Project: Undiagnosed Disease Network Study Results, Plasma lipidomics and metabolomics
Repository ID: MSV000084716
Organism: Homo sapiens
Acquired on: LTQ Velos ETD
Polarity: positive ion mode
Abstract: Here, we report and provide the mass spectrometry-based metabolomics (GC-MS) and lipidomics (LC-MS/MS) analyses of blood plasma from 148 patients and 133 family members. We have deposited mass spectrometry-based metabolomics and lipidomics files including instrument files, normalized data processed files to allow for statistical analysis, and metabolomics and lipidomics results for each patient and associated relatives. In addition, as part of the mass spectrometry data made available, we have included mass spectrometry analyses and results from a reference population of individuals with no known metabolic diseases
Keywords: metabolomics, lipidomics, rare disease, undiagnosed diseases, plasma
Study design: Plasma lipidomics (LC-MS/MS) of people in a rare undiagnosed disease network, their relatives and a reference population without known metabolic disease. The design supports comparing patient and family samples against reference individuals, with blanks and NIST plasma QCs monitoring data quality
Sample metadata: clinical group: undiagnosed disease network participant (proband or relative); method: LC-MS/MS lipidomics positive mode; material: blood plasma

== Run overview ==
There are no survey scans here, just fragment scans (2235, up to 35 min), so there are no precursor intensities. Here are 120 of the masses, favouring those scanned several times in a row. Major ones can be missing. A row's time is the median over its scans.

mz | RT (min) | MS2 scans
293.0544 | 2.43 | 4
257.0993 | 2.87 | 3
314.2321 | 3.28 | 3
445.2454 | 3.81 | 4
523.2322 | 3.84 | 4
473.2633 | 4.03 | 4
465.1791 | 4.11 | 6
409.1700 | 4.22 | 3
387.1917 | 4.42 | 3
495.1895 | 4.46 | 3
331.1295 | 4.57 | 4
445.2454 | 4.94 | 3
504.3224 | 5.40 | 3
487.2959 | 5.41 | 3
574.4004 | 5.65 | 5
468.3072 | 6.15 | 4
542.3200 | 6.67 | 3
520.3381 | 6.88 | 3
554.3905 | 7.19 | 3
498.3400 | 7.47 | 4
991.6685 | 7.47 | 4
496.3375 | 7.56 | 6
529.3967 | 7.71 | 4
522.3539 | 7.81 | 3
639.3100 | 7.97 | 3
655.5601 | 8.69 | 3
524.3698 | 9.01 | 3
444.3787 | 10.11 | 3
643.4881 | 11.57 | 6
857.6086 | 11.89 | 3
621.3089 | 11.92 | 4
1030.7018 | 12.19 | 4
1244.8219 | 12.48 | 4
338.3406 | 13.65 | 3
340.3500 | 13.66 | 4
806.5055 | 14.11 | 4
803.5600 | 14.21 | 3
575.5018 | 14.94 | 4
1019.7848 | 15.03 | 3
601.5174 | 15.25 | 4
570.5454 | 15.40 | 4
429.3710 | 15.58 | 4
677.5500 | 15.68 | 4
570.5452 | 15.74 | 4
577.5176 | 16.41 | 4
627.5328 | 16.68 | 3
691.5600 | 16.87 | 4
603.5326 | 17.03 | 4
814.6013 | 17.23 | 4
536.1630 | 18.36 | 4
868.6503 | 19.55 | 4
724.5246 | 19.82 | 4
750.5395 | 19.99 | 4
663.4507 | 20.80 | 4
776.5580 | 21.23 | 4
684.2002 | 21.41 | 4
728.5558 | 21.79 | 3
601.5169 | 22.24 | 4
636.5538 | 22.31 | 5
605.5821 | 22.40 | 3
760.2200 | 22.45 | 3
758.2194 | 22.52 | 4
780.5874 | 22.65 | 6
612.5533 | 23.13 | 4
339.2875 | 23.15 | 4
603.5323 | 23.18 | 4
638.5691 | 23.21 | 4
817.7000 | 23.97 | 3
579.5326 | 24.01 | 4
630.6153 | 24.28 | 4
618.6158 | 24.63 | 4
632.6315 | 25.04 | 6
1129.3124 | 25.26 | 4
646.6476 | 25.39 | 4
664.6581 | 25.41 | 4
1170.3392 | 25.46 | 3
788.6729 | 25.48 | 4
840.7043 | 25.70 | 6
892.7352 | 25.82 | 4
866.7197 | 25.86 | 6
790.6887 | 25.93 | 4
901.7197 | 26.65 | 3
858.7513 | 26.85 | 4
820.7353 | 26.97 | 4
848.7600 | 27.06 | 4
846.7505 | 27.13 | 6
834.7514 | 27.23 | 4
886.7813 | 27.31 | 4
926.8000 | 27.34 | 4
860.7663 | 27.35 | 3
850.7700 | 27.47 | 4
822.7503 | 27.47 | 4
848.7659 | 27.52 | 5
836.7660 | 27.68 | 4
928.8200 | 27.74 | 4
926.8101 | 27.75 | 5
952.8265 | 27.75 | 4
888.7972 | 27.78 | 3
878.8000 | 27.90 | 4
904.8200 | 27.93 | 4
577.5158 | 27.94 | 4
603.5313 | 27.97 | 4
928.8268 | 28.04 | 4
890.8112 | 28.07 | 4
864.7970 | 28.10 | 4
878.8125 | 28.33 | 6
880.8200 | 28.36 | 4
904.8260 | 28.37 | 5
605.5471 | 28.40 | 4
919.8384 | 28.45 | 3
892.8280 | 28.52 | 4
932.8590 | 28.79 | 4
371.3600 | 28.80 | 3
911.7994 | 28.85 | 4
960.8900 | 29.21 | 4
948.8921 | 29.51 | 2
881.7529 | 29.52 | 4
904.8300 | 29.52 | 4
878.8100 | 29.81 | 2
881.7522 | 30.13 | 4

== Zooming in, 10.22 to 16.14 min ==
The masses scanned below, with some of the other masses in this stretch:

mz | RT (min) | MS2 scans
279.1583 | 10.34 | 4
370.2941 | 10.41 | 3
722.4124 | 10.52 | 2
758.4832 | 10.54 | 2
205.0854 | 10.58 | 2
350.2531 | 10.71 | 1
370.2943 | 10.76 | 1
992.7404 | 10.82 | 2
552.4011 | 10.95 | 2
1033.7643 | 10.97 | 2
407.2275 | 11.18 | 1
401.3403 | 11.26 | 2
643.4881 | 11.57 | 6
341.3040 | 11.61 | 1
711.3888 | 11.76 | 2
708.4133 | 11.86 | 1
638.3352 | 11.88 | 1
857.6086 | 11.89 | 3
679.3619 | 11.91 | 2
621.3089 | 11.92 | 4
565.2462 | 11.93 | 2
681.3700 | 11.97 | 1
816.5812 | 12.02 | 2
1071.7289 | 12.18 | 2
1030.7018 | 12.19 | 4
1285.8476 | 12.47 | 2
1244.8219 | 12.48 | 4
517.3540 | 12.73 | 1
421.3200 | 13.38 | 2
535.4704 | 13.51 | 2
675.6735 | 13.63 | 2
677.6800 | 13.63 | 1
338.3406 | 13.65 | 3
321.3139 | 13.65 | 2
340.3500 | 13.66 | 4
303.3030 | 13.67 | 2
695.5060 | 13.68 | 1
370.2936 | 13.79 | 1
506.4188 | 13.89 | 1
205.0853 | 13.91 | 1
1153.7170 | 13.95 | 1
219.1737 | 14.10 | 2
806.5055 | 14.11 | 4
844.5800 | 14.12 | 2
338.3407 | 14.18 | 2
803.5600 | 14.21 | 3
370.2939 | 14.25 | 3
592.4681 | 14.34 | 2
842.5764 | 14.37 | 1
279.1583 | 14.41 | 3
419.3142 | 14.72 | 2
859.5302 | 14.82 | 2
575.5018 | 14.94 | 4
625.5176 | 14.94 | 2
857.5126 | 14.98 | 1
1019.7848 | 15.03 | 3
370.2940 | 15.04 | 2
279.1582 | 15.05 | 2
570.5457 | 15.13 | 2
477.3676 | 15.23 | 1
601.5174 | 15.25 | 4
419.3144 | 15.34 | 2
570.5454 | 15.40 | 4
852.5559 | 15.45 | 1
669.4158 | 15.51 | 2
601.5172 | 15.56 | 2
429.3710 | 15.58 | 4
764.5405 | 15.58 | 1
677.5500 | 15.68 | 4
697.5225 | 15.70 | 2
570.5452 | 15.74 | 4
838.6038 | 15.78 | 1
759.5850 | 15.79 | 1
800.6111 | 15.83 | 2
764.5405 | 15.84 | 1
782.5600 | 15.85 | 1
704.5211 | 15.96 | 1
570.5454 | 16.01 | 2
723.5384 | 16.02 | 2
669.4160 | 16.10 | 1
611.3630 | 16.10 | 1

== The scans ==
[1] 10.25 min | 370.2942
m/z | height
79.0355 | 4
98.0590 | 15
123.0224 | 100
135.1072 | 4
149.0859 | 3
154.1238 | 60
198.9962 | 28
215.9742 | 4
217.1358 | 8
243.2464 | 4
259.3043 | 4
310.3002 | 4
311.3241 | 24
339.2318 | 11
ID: Ion formula probably C21H40NO4+.

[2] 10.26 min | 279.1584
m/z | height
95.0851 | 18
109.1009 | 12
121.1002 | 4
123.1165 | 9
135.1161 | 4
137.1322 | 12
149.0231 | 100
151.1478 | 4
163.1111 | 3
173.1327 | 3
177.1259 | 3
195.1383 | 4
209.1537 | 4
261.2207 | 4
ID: C16H23O4+; most likely C16H22O4 as [M+H]+. No structure assigned. Likely class: Benzene and substituted derivatives.
Annotated peaks: 209.1537 = C13H21O2+ loss of C3H2O2; 151.1478 = C11H19+ loss of C5H4O4; 149.0231 = C8H5O3+ loss of C8H18O; 137.1322 = C10H17+ loss of C6H6O4; 123.1165 = C9H15+ loss of C7H8O4; 109.1009 = C8H13+ loss of C8H10O4; 95.0851 = C7H11+ loss of C9H12O4

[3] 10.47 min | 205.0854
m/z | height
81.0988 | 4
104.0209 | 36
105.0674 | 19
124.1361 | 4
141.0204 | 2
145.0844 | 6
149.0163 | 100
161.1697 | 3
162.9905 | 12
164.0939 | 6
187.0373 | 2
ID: Ion formula probably C12H13O3+. This scan alone may not settle the call. Much of the strong signal is not assigned to this ion.

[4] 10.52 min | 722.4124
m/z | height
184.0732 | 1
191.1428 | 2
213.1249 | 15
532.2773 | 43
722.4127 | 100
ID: [M+Na]+ of C42H57N3O6; best candidate, uncertain: Antioxidant TH-1790, Cc1cc(C(C)(C)C)c(O)c(C)c1Cn1c(=O)n(Cc2c(C)cc(C(C)(C)C)c(O)c2C)c(=O)n(Cc2c(C)cc(C(C)(C)C)c(O)c2C)c1=O.
Chance of each structure for C42H57N3O6 [M+Na]+: Antioxidant TH-1790, Cc1cc(C(C)(C)C)c(O)c(C)c1Cn1c(=O)n(Cc2c(C)cc(C(C)(C)C)c(O)c2C)c(=O)n(Cc2c(C)cc(C(C)(C)C)c(O)c2C)c1=O 0.57; CCc1cc(Cn2c(=O)n(Cc3cc(CC)c(O)c(C(C)(C)C)c3)c(=O)n(Cc3cc(CC)c(O)c(C(C)(C)C)c3)c2=O)cc(C(C)(C)C)c1O 0.04; CC(C)c1cc(Cn2c(=O)n(Cc3cc(C(C)C)c(O)c(C(C)C)c3)c(=O)n(Cc3cc(C(C)C)c(O)c(C(C)C)c3)c2=O)cc(C(C)C)c1O 0.04; other 0.35
Annotated peaks: 722.4127 = precursor; 213.1249 = C13H18NaO+

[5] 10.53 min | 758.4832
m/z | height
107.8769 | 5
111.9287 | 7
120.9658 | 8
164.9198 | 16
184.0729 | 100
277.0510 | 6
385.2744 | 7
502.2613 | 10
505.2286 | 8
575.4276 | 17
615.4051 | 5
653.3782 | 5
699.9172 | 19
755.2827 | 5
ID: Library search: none. Tentative formulas, best first: C43H68NO10+, score 0.09.

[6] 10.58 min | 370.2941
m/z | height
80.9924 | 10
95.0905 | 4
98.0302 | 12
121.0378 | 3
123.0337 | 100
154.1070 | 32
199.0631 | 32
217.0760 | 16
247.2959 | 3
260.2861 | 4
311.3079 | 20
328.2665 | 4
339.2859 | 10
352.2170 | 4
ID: Ion formula probably C21H40NO4+. This scan alone may not settle the call. Much of the strong signal is not assigned to this ion.

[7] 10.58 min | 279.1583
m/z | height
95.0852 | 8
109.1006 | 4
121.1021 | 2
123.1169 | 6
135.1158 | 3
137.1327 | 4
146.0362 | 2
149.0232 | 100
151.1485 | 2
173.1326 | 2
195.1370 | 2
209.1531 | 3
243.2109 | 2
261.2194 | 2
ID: C16H23O4+; most likely C16H22O4 as [M+H]+. No structure assigned. Likely class: Benzene and substituted derivatives.
Annotated peaks: 149.0232 = C8H5O3+ loss of C8H18O; 137.1327 = C10H17+ loss of C6H6O4; 123.1169 = C9H15+ loss of C7H8O4; 109.1006 = C8H13+ loss of C8H10O4; 95.0852 = C7H11+ loss of C9H12O4

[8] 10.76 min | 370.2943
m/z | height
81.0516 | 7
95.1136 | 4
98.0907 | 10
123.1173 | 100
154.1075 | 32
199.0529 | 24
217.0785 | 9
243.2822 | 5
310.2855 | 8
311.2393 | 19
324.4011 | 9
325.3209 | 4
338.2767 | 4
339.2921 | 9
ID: Ion formula probably C21H40NO4+.
Annotated peaks: 123.1173 = C9H15+

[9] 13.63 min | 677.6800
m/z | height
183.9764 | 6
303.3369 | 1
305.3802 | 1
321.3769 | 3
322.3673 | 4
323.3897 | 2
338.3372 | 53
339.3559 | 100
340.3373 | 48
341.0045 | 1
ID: Ion formula probably C44H87N2O2+. What was isolated is the M+2 isotope of that ion.

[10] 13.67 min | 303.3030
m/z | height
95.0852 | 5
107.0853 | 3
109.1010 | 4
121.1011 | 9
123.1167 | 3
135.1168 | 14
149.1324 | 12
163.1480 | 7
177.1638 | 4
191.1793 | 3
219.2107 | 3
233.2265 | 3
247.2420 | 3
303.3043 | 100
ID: Composition C22H39+; not identified further. Possibly formed in the source.
Annotated peaks: 303.3043 = precursor; 247.2420 = C18H31+ loss of C4H8; 233.2265 = C17H29+ loss of C5H10; 219.2107 = C16H27+ loss of C6H12; 191.1793 = C14H23+ loss of C8H16; 177.1638 = C13H21+ loss of C9H18; 163.1480 = C12H19+ loss of C10H20; 149.1324 = C11H17+ loss of C11H22; 135.1168 = C10H15+ loss of C12H24; 123.1167 = C9H15+ loss of C13H24; 121.1011 = C9H13+ loss of C13H26; 109.1010 = C8H13+ loss of C14H26; 107.0853 = C8H11+ loss of C14H28; 95.0852 = C7H11+

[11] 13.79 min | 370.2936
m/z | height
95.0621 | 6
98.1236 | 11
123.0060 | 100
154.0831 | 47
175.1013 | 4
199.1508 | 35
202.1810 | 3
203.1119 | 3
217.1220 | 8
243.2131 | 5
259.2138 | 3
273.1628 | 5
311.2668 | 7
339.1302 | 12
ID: Ion formula probably C21H40NO4+. This scan alone may not settle the call. Much of the strong signal is not assigned to this ion.

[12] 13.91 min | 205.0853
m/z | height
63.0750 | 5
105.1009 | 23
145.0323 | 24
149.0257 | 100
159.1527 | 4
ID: Ion formula probably C12H13O3+. Much of the strong signal is not assigned to this ion.

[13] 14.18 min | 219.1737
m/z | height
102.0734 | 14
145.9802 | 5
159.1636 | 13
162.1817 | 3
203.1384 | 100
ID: Ion formula probably C15H23O+. This scan alone may not settle the call. Much of the strong signal is not assigned to this ion.

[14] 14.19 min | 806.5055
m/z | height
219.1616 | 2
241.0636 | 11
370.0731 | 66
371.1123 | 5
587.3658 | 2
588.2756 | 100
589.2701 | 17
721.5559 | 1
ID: Ion formula probably C48H69N3NaO6+. This scan alone may not settle the call.

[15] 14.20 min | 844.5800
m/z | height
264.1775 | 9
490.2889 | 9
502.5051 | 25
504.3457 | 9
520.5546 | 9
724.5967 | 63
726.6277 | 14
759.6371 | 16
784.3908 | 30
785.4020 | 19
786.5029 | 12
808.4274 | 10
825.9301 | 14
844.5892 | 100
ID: Ion formula probably C49H83NO8P+. This scan alone may not settle the call.

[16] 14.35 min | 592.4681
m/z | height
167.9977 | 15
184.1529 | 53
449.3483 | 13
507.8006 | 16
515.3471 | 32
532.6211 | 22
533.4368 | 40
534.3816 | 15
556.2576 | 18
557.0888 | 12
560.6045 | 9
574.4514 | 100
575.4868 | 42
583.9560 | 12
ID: Composition C32H67NO6P+; not identified further. This scan alone may not settle the call.

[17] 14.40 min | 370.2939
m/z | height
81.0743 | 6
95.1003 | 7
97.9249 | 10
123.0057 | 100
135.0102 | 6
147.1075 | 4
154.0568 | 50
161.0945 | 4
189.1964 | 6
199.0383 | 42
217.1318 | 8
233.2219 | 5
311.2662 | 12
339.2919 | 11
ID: Ion formula probably C21H40NO4+. This scan alone may not settle the call. Much of the strong signal is not assigned to this ion.

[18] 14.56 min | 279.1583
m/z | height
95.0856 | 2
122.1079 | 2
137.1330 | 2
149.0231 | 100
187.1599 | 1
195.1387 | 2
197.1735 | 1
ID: [M+H]+ of C16H22O4; a weak lead is Dibutyl phthalate, CCCCOC(=O)c1ccccc1C(=O)OCCCC or something close to it.
Annotated peaks: 149.0231 = C8H5O3+ loss of C8H18O

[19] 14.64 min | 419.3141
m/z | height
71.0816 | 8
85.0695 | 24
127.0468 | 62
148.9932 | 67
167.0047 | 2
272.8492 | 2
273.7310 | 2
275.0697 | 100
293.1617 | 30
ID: Ion formula probably C26H43O4+. This scan alone may not settle the call. Much of the strong signal is not assigned to this ion.

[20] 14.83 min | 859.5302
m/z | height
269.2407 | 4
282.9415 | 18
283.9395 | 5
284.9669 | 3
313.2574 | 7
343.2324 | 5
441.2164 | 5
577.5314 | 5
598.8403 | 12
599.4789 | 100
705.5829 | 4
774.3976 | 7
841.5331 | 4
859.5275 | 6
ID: Ion formula probably C50H76NaO10+.

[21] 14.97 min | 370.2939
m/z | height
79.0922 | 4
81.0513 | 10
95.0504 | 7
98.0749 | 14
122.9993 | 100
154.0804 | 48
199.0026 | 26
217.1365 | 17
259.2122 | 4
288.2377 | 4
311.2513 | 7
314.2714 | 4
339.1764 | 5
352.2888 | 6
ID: Ion formula probably C21H40NO4+.

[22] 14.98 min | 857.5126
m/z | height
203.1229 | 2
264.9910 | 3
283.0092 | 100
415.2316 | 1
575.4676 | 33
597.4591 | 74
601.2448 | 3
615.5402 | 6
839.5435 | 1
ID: Tentatively the lipid PI 34:2 (C43H79O13P, [M+Na]+). This scan alone may not settle the call.
Annotated peaks: 575.4676 = C36H63O5+; 283.0092 = C11H7O9+

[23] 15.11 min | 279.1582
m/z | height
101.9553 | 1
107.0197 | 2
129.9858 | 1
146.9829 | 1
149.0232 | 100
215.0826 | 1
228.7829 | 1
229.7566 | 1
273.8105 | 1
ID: C16H23O4+; most likely C16H22O4 as [M+H]+. No structure assigned. Likely class: Benzene and substituted derivatives.
Chance of each structure for C16H22O4 [M+H]+: Diisobutyl phthalate, CC(C)COC(=O)c1ccccc1C(=O)OCC(C)C 0.29; Dibutyl phthalate, CCCCOC(=O)c1ccccc1C(=O)OCCCC 0.08; Octyl hydrogen phthalate, CCCCCCCCOC(=O)c1ccccc1C(=O)O 0.07; other 0.56
Annotated peaks: 149.0232 = C8H5O3+ loss of C8H18O

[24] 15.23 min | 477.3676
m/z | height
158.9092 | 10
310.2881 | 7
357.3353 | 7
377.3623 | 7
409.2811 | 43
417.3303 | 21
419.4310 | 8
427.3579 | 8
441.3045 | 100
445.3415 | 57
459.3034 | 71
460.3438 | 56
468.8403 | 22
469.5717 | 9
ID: Ion formula probably C28H49N2O4+. Much of the strong signal is not assigned to this ion.

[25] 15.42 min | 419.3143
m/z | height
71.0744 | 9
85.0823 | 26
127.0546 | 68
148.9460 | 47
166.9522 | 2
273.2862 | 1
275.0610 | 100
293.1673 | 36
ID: Ion formula probably C26H43O4+. This scan alone may not settle the call. Much of the strong signal is not assigned to this ion.

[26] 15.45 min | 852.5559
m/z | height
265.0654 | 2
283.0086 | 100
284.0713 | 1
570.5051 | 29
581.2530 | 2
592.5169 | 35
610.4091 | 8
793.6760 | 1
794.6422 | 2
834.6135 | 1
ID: Ion formula probably C43H83NO13P+.
Annotated peaks: 610.4091 = C30H61NO9P+; 570.5051 = C34H68NO5+; 283.0086 = C11H7O9+

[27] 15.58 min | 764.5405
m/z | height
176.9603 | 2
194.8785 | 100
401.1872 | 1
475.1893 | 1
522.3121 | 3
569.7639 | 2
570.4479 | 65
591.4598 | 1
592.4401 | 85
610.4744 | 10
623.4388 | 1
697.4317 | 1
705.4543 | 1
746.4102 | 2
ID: Ion formula probably C40H79NO10P+. This scan alone may not settle the call.

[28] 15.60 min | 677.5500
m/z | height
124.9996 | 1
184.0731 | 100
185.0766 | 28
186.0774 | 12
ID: Ion formula probably C37H76N2O6P+. What was isolated is the M+2 isotope of that ion.

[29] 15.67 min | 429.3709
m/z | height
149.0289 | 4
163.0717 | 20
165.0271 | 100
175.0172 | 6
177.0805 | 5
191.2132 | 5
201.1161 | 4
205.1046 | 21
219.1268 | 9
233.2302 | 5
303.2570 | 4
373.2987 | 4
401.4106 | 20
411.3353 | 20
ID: Composition C29H49O2+; not identified further. This scan alone may not settle the call. Much of the strong signal is not assigned to this ion.

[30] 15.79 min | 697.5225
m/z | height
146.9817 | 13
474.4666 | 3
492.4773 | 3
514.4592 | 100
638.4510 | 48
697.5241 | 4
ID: Lipid SM 32:1;O2 (C37H75N2O6P, [M+Na]+); chains and positions are not fixed.
Annotated peaks: 697.5241 = precursor; 638.4510 = C34H66NNaO6P+ loss of C3H9N; 146.9817 = C2H5NaO4P+

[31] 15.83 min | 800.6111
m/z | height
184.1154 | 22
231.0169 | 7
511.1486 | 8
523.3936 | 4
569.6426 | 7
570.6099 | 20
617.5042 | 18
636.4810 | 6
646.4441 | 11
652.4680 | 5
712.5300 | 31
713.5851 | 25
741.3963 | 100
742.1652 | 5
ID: Ion formula probably C45H87NO8P+. This scan alone may not settle the call.

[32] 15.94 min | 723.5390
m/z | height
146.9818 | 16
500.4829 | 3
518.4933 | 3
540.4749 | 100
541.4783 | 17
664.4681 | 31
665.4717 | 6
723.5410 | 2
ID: Tentatively the lipid SM 34:2;O2 (C39H77N2O6P, [M+Na]+).
Annotated peaks: 723.5410 = precursor; 664.4681 = C36H68NNaO6P+ loss of C3H9N; 146.9818 = C2H5NaO4P+

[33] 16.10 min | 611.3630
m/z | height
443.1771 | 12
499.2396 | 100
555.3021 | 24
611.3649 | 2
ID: Ion formula probably C40H52O3P+. Likely class: Benzene and substituted derivatives.
Chance of each structure for C40H51O3P [M+H]+: CC(C)(C)c1ccc(OP(Oc2ccc(-c3ccccc3)cc2)Oc2ccc(C(C)(C)C)cc2C(C)(C)C)c(C(C)(C)C)c1 (in silico) 0.10; other 0.90
Annotated peaks: 611.3649 = precursor; 555.3021 = C36H44O3P+ loss of C4H8; 499.2396 = C32H36O3P+ loss of C8H16; 443.1771 = C28H28O3P+ loss of C12H24

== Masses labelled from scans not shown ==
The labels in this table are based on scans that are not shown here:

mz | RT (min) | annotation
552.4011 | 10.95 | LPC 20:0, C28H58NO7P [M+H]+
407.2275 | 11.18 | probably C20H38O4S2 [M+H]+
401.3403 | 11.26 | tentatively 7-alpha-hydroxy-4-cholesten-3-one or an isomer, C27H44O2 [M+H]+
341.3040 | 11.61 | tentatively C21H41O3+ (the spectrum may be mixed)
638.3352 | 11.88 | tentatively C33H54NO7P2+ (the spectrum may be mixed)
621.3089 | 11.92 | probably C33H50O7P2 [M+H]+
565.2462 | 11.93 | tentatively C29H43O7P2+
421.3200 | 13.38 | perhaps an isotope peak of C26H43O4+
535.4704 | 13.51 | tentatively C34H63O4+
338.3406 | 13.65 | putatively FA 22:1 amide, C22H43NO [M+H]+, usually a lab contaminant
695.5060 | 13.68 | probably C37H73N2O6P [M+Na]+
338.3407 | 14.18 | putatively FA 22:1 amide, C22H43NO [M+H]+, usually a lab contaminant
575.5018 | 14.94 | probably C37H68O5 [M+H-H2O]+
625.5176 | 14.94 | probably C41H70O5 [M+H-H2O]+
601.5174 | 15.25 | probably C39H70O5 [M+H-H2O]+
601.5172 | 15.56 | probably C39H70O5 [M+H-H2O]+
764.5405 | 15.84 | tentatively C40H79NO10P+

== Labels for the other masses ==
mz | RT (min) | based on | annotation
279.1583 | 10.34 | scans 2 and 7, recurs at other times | probably C16H22O4 [M+H]+ (perhaps background, or a peak's tail)
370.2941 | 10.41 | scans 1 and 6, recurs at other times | tentatively C21H40NO4+ (perhaps background, or a peak's tail)
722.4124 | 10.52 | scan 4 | tentatively Antioxidant TH-1790, C42H57N3O6 [M+Na]+, usually a lab contaminant
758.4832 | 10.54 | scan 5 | unlabelled
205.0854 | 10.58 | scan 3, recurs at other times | tentatively C12H13O3+ (the spectrum may be mixed) (perhaps background, or a peak's tail)
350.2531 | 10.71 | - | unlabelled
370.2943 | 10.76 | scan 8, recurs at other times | tentatively C21H40NO4+ (perhaps background, or a peak's tail)
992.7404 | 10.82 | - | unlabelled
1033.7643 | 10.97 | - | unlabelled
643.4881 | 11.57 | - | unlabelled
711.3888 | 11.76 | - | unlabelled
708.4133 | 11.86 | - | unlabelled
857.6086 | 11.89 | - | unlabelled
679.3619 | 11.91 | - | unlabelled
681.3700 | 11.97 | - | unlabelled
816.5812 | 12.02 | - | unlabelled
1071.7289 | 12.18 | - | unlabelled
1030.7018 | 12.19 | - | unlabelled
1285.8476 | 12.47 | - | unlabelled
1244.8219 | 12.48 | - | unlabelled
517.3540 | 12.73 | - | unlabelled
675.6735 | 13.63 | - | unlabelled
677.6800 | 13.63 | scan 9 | perhaps an isotope peak of C44H87N2O2+
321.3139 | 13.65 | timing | probably [M+H-NH3]+ of the molecule that gives 338.3406 (putatively FA 22:1 amide), usually a lab contaminant
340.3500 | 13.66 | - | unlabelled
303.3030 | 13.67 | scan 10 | C22H39+
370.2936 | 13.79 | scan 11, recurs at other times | tentatively C21H40NO4+ (the spectrum may be mixed) (perhaps background, or a peak's tail)
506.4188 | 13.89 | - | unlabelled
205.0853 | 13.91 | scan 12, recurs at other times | tentatively C12H13O3+ (the spectrum may be mixed) (perhaps background, or a peak's tail)
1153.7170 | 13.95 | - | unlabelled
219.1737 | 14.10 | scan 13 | tentatively C15H23O+ (the spectrum may be mixed)
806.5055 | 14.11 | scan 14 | tentatively C48H69N3NaO6+
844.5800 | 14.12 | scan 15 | tentatively C49H83NO8P+
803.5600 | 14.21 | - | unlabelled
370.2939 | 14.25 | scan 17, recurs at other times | tentatively C21H40NO4+ (the spectrum may be mixed) (perhaps background, or a peak's tail)
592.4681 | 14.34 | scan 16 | probably C32H67NO6P+
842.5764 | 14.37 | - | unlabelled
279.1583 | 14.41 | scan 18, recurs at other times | tentatively Dibutyl phthalate or an isomer, C16H22O4 [M+H]+, usually a lab contaminant (perhaps background, or a peak's tail)
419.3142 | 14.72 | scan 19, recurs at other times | tentatively C26H43O4+ (the spectrum may be mixed) (perhaps background, or a peak's tail)
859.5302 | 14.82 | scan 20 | tentatively C50H76NaO10+
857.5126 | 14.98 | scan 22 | tentatively PI 34:2, C43H79O13P [M+Na]+
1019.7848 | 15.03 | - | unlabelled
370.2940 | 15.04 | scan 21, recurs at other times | tentatively C21H40NO4+ (perhaps background, or a peak's tail)
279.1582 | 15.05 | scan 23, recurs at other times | probably C16H22O4 [M+H]+ (perhaps background, or a peak's tail)
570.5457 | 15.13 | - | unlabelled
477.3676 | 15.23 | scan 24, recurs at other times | tentatively C28H49N2O4+ (the spectrum may be mixed) (perhaps background, or a peak's tail)
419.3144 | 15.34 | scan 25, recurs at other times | tentatively C26H43O4+ (the spectrum may be mixed) (perhaps background, or a peak's tail)
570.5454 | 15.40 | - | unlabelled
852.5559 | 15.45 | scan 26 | tentatively C43H83NO13P+
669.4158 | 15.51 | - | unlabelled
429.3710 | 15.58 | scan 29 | probably C29H49O2+ (the spectrum may be mixed)
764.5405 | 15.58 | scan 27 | tentatively C40H79NO10P+
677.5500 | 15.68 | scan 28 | perhaps an isotope peak of C37H76N2O6P+
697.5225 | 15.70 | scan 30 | SM 32:1;O2, C37H75N2O6P [M+Na]+
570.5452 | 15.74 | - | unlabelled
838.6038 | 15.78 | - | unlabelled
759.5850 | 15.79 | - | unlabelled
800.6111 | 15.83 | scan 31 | tentatively C45H87NO8P+
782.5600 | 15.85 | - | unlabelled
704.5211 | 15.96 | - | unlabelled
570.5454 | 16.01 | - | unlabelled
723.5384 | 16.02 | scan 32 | tentatively SM 34:2;O2, C39H77N2O6P [M+Na]+
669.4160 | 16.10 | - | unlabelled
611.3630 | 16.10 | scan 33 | tentatively C40H52O3P+

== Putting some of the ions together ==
- At 13.65 min, 2 masses probably come from one molecule, putatively FA 22:1 amide (C22H43NO), usually a lab contaminant: 338.3406 [M+H]+ and 321.3139 [M+H-NH3]+.